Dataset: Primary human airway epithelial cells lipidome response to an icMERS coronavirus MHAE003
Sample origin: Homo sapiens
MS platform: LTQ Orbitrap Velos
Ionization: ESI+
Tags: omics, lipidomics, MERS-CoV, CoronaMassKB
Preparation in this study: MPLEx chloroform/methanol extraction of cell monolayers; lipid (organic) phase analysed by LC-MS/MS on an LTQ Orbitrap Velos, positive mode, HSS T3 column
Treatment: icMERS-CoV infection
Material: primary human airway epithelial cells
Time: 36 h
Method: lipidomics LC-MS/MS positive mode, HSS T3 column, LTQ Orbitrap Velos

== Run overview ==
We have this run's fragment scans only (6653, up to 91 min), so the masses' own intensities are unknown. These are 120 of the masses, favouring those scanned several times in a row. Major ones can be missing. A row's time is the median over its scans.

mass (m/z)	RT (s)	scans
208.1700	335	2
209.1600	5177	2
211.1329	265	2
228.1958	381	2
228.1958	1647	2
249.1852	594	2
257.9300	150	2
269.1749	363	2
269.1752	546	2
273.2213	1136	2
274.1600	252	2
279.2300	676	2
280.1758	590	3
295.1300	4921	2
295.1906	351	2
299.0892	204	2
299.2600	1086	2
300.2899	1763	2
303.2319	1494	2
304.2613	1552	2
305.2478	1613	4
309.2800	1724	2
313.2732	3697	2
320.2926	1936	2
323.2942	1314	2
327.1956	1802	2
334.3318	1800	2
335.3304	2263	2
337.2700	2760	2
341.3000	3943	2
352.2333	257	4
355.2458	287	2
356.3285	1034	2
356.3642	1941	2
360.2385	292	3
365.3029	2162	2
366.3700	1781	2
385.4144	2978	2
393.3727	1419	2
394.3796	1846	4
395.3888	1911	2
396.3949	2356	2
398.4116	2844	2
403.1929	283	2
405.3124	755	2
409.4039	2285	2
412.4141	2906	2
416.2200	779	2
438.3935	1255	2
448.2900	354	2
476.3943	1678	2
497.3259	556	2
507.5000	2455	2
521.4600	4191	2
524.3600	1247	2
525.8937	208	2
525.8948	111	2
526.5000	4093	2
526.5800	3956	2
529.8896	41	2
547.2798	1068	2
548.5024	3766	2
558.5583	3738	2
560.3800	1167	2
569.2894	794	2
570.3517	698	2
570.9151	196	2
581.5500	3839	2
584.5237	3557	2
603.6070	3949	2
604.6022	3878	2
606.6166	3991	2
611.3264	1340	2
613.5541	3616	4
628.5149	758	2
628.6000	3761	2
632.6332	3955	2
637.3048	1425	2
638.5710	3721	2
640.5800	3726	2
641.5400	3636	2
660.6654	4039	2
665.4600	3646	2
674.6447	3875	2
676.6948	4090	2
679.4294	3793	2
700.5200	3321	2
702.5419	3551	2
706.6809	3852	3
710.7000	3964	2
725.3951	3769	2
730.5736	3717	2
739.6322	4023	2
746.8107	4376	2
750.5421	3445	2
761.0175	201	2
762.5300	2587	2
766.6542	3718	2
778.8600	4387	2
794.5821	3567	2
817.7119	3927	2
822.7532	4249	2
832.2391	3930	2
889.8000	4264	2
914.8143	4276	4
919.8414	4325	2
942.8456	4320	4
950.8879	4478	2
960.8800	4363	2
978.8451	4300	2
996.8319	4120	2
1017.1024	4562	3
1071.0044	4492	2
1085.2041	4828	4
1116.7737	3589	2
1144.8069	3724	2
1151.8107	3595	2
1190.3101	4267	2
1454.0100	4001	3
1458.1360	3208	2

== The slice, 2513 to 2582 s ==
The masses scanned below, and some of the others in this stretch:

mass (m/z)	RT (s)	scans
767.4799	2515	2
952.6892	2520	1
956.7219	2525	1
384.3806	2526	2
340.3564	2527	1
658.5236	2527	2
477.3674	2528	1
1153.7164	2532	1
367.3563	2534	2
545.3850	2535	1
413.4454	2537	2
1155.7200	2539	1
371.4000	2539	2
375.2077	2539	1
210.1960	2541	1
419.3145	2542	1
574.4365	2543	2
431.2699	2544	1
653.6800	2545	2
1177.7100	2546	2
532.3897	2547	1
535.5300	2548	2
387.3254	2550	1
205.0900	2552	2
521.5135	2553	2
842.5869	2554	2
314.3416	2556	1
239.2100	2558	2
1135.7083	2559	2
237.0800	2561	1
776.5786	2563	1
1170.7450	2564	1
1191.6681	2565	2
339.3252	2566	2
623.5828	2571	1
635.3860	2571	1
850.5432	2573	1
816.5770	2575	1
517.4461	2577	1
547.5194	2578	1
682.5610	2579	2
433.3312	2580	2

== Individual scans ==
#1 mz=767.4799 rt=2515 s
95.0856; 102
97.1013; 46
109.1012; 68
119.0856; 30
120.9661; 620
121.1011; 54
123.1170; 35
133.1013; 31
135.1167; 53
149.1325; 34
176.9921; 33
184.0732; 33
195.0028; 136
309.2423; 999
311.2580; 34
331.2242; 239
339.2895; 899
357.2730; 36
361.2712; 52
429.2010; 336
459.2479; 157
C40H73NaO10P+; most likely C40H73O10P as [M+Na]+. No structure assigned. (p = 0.93). Likely class: Glycerophospholipids.
Annotated peaks:
  95.0856: C7H11+
  97.1013: C7H13+
  109.1012: C8H13+
  121.1011: C9H13+
  135.1167: C10H15+
  195.0028: C3H9NaO6P+
  331.2242: C19H32NaO3+

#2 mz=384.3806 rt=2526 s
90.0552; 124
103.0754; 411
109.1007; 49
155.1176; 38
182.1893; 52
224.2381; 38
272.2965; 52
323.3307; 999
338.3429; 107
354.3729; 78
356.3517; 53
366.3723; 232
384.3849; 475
C24H50NO2+; most likely C24H49NO2 as [M+H]+. No structure assigned. (p = 0.85).
Annotated peaks:
  90.0552: C3H8NO2+
  103.0754: C5H11O2+
  109.1007: C8H13+
  182.1893: C12H24N+
  272.2965: C17H38NO+
  323.3307: C22H43O+ loss of C2H7NO
  338.3429: C22H44NO+ loss of C2H6O
  354.3729: C23H48NO+ loss of CH2O
  356.3517: C22H46NO2+ loss of C2H4
  366.3723: C24H48NO+ loss of H2O
  384.3849: precursor

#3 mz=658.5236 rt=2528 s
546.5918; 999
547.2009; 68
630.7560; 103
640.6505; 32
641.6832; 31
Reads as inorganic or metal-containing ion. A better scan would help confirm this. (p = 0.72)

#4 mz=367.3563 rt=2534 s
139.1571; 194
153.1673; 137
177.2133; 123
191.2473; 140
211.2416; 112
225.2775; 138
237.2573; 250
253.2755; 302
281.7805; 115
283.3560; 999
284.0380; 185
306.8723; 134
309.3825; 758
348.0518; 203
Ion formula C24H47O2+; adduct and structure open. A better scan would help confirm this. Much of the strong signal is not assigned to this ion.

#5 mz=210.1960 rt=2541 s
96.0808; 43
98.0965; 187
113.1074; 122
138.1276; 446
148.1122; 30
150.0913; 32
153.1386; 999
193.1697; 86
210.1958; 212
C12H24N3+; most likely C12H23N3 as [M+H]+. No structure assigned. (p = 0.85).
Annotated peaks:
  96.0808: C6H10N+
  98.0965: C6H12N+
  113.1074: C6H13N2+ loss of C6H11N
  138.1276: C9H16N+ loss of C3H8N2
  153.1386: C9H17N2+ loss of C3H7N
  193.1697: C12H21N2+ loss of NH3
  210.1958: precursor

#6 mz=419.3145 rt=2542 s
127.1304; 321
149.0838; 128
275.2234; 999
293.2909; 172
Ion formula probably C26H43O4+. A better scan would help confirm this. (p = 0.72).
Annotated peaks:
  275.2234: C15H31O4+

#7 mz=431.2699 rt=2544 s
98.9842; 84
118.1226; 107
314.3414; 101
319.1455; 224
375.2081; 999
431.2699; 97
Precursor loses C4H8 to 375.2081. Fragments with one fitting formula: 118.1226 C6H16NO+. Ranked ion formulas (unconfirmed): C28H35N2O2+, score 0.14.

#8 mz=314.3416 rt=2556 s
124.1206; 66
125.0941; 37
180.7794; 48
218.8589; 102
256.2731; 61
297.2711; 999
Ion formula probably C20H44NO+. Much of the strong signal is not assigned to this ion.

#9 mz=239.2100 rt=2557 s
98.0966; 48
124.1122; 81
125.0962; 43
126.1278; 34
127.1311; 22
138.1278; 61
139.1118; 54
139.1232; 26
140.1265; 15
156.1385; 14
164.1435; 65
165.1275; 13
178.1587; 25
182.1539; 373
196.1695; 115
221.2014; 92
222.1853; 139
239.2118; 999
Ion formula C14H27N2O+; adduct and structure open. (p = 0.95).
Annotated peaks:
  98.0966: C6H12N+
  124.1122: C8H14N+
  125.0962: C8H13O+
  126.1278: C8H16N+
  138.1278: C9H16N+
  139.1118: C9H15O+
  139.1232: C8H15N2+
  164.1435: C11H18N+ loss of C3H9NO
  178.1587: C12H20N+ loss of C2H7NO
  182.1539: C11H20NO+ loss of C3H7N
  196.1695: C12H22NO+ loss of C2H5N
  221.2014: C14H25N2+ loss of H2O
  222.1853: C14H24NO+ loss of NH3
  239.2118: precursor

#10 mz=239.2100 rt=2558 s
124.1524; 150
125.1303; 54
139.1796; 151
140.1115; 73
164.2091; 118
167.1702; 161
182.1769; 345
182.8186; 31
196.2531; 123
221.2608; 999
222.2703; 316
Ion formula C14H27N2O+; adduct and structure open. A better scan would help confirm this. Much of the strong signal is not assigned to this ion.

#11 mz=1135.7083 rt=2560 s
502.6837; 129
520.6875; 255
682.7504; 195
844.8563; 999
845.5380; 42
Ion formula probably C57H103N2O20+. A better scan would help confirm this. Much of the strong signal is not assigned to this ion.

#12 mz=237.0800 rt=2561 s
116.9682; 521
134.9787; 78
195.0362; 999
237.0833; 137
Reads as inorganic or metal-containing ion. (p = 0.93)

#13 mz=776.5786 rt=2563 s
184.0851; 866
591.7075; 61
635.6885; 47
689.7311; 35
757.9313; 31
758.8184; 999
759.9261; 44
Ion formula probably C42H83NO9P+. A better scan would help confirm this. Much of the strong signal is not assigned to this ion.

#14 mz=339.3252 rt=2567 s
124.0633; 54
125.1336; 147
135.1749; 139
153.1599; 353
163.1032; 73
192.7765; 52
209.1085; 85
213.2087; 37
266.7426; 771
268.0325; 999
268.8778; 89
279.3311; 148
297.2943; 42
Ion formula probably C22H43O2+. Much of the strong signal is not assigned to this ion.

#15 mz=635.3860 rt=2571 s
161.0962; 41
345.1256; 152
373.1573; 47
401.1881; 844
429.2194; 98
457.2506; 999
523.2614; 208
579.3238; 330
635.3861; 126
Precursor loses C4H8 to 579.3238. Ranked ion formulas (unconfirmed): C39H56O5P+, score 0.15.

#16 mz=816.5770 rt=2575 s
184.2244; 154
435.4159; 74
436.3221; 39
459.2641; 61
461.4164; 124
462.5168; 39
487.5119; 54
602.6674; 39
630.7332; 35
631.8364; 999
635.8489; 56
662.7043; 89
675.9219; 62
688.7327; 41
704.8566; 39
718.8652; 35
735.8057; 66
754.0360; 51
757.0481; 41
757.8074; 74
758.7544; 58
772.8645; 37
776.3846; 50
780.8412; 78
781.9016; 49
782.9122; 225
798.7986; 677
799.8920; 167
Ion formula probably C44H83NO10P+. A better scan would help confirm this. Much of the strong signal is not assigned to this ion.

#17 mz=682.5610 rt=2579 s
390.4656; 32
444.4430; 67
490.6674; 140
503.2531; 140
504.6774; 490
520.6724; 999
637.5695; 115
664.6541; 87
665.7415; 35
Ion formula C40H76NO7+; adduct and structure open. A better scan would help confirm this. Much of the strong signal is not assigned to this ion.

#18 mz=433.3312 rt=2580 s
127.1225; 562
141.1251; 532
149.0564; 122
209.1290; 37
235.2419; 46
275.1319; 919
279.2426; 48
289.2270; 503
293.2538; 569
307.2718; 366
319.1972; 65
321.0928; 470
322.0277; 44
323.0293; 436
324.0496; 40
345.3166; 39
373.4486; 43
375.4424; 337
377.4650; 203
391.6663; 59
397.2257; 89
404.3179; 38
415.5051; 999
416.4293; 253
Ion formula probably C27H45O4+. A better scan would help confirm this. Much of the strong signal is not assigned to this ion.

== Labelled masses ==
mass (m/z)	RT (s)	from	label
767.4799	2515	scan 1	probably C40H73O10P [M+Na]+
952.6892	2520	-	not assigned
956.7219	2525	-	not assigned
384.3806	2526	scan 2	probably C24H49NO2 [M+H]+
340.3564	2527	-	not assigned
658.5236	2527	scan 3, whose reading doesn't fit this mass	not assigned
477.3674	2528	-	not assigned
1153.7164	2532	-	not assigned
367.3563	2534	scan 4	probably C24H47O2+ (the spectrum may be mixed)
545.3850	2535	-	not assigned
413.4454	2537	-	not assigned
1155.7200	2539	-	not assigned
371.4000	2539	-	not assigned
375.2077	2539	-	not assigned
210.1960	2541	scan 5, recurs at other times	probably C12H23N3 [M+H]+ (perhaps background, or a peak's tail)
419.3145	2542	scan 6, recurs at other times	tentatively C26H43O4+ (perhaps background, or a peak's tail)
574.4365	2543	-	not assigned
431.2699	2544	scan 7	not assigned
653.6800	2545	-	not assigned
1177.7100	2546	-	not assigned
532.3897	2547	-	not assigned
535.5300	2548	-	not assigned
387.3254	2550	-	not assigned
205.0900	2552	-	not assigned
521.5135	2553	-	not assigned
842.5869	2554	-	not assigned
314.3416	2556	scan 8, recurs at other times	tentatively C20H44NO+ (the spectrum may be mixed) (perhaps background, or a peak's tail)
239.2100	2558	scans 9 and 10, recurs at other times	C14H27N2O+ (perhaps background, or a peak's tail)
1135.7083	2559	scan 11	tentatively C57H103N2O20+ (the spectrum may be mixed)
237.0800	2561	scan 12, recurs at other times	probably an inorganic or metal-containing ion (perhaps background, or a peak's tail)
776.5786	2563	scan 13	tentatively C42H83NO9P+ (the spectrum may be mixed)
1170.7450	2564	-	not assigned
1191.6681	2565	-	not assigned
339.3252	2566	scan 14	tentatively C22H43O2+ (the spectrum may be mixed)
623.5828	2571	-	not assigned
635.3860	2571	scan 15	not assigned
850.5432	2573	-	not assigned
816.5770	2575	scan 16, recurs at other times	tentatively C44H83NO10P+ (the spectrum may be mixed) (perhaps background, or a peak's tail)
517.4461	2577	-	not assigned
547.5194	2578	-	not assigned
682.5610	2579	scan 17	probably C40H76NO7+ (the spectrum may be mixed)
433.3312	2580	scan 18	tentatively C27H45O4+ (the spectrum may be mixed)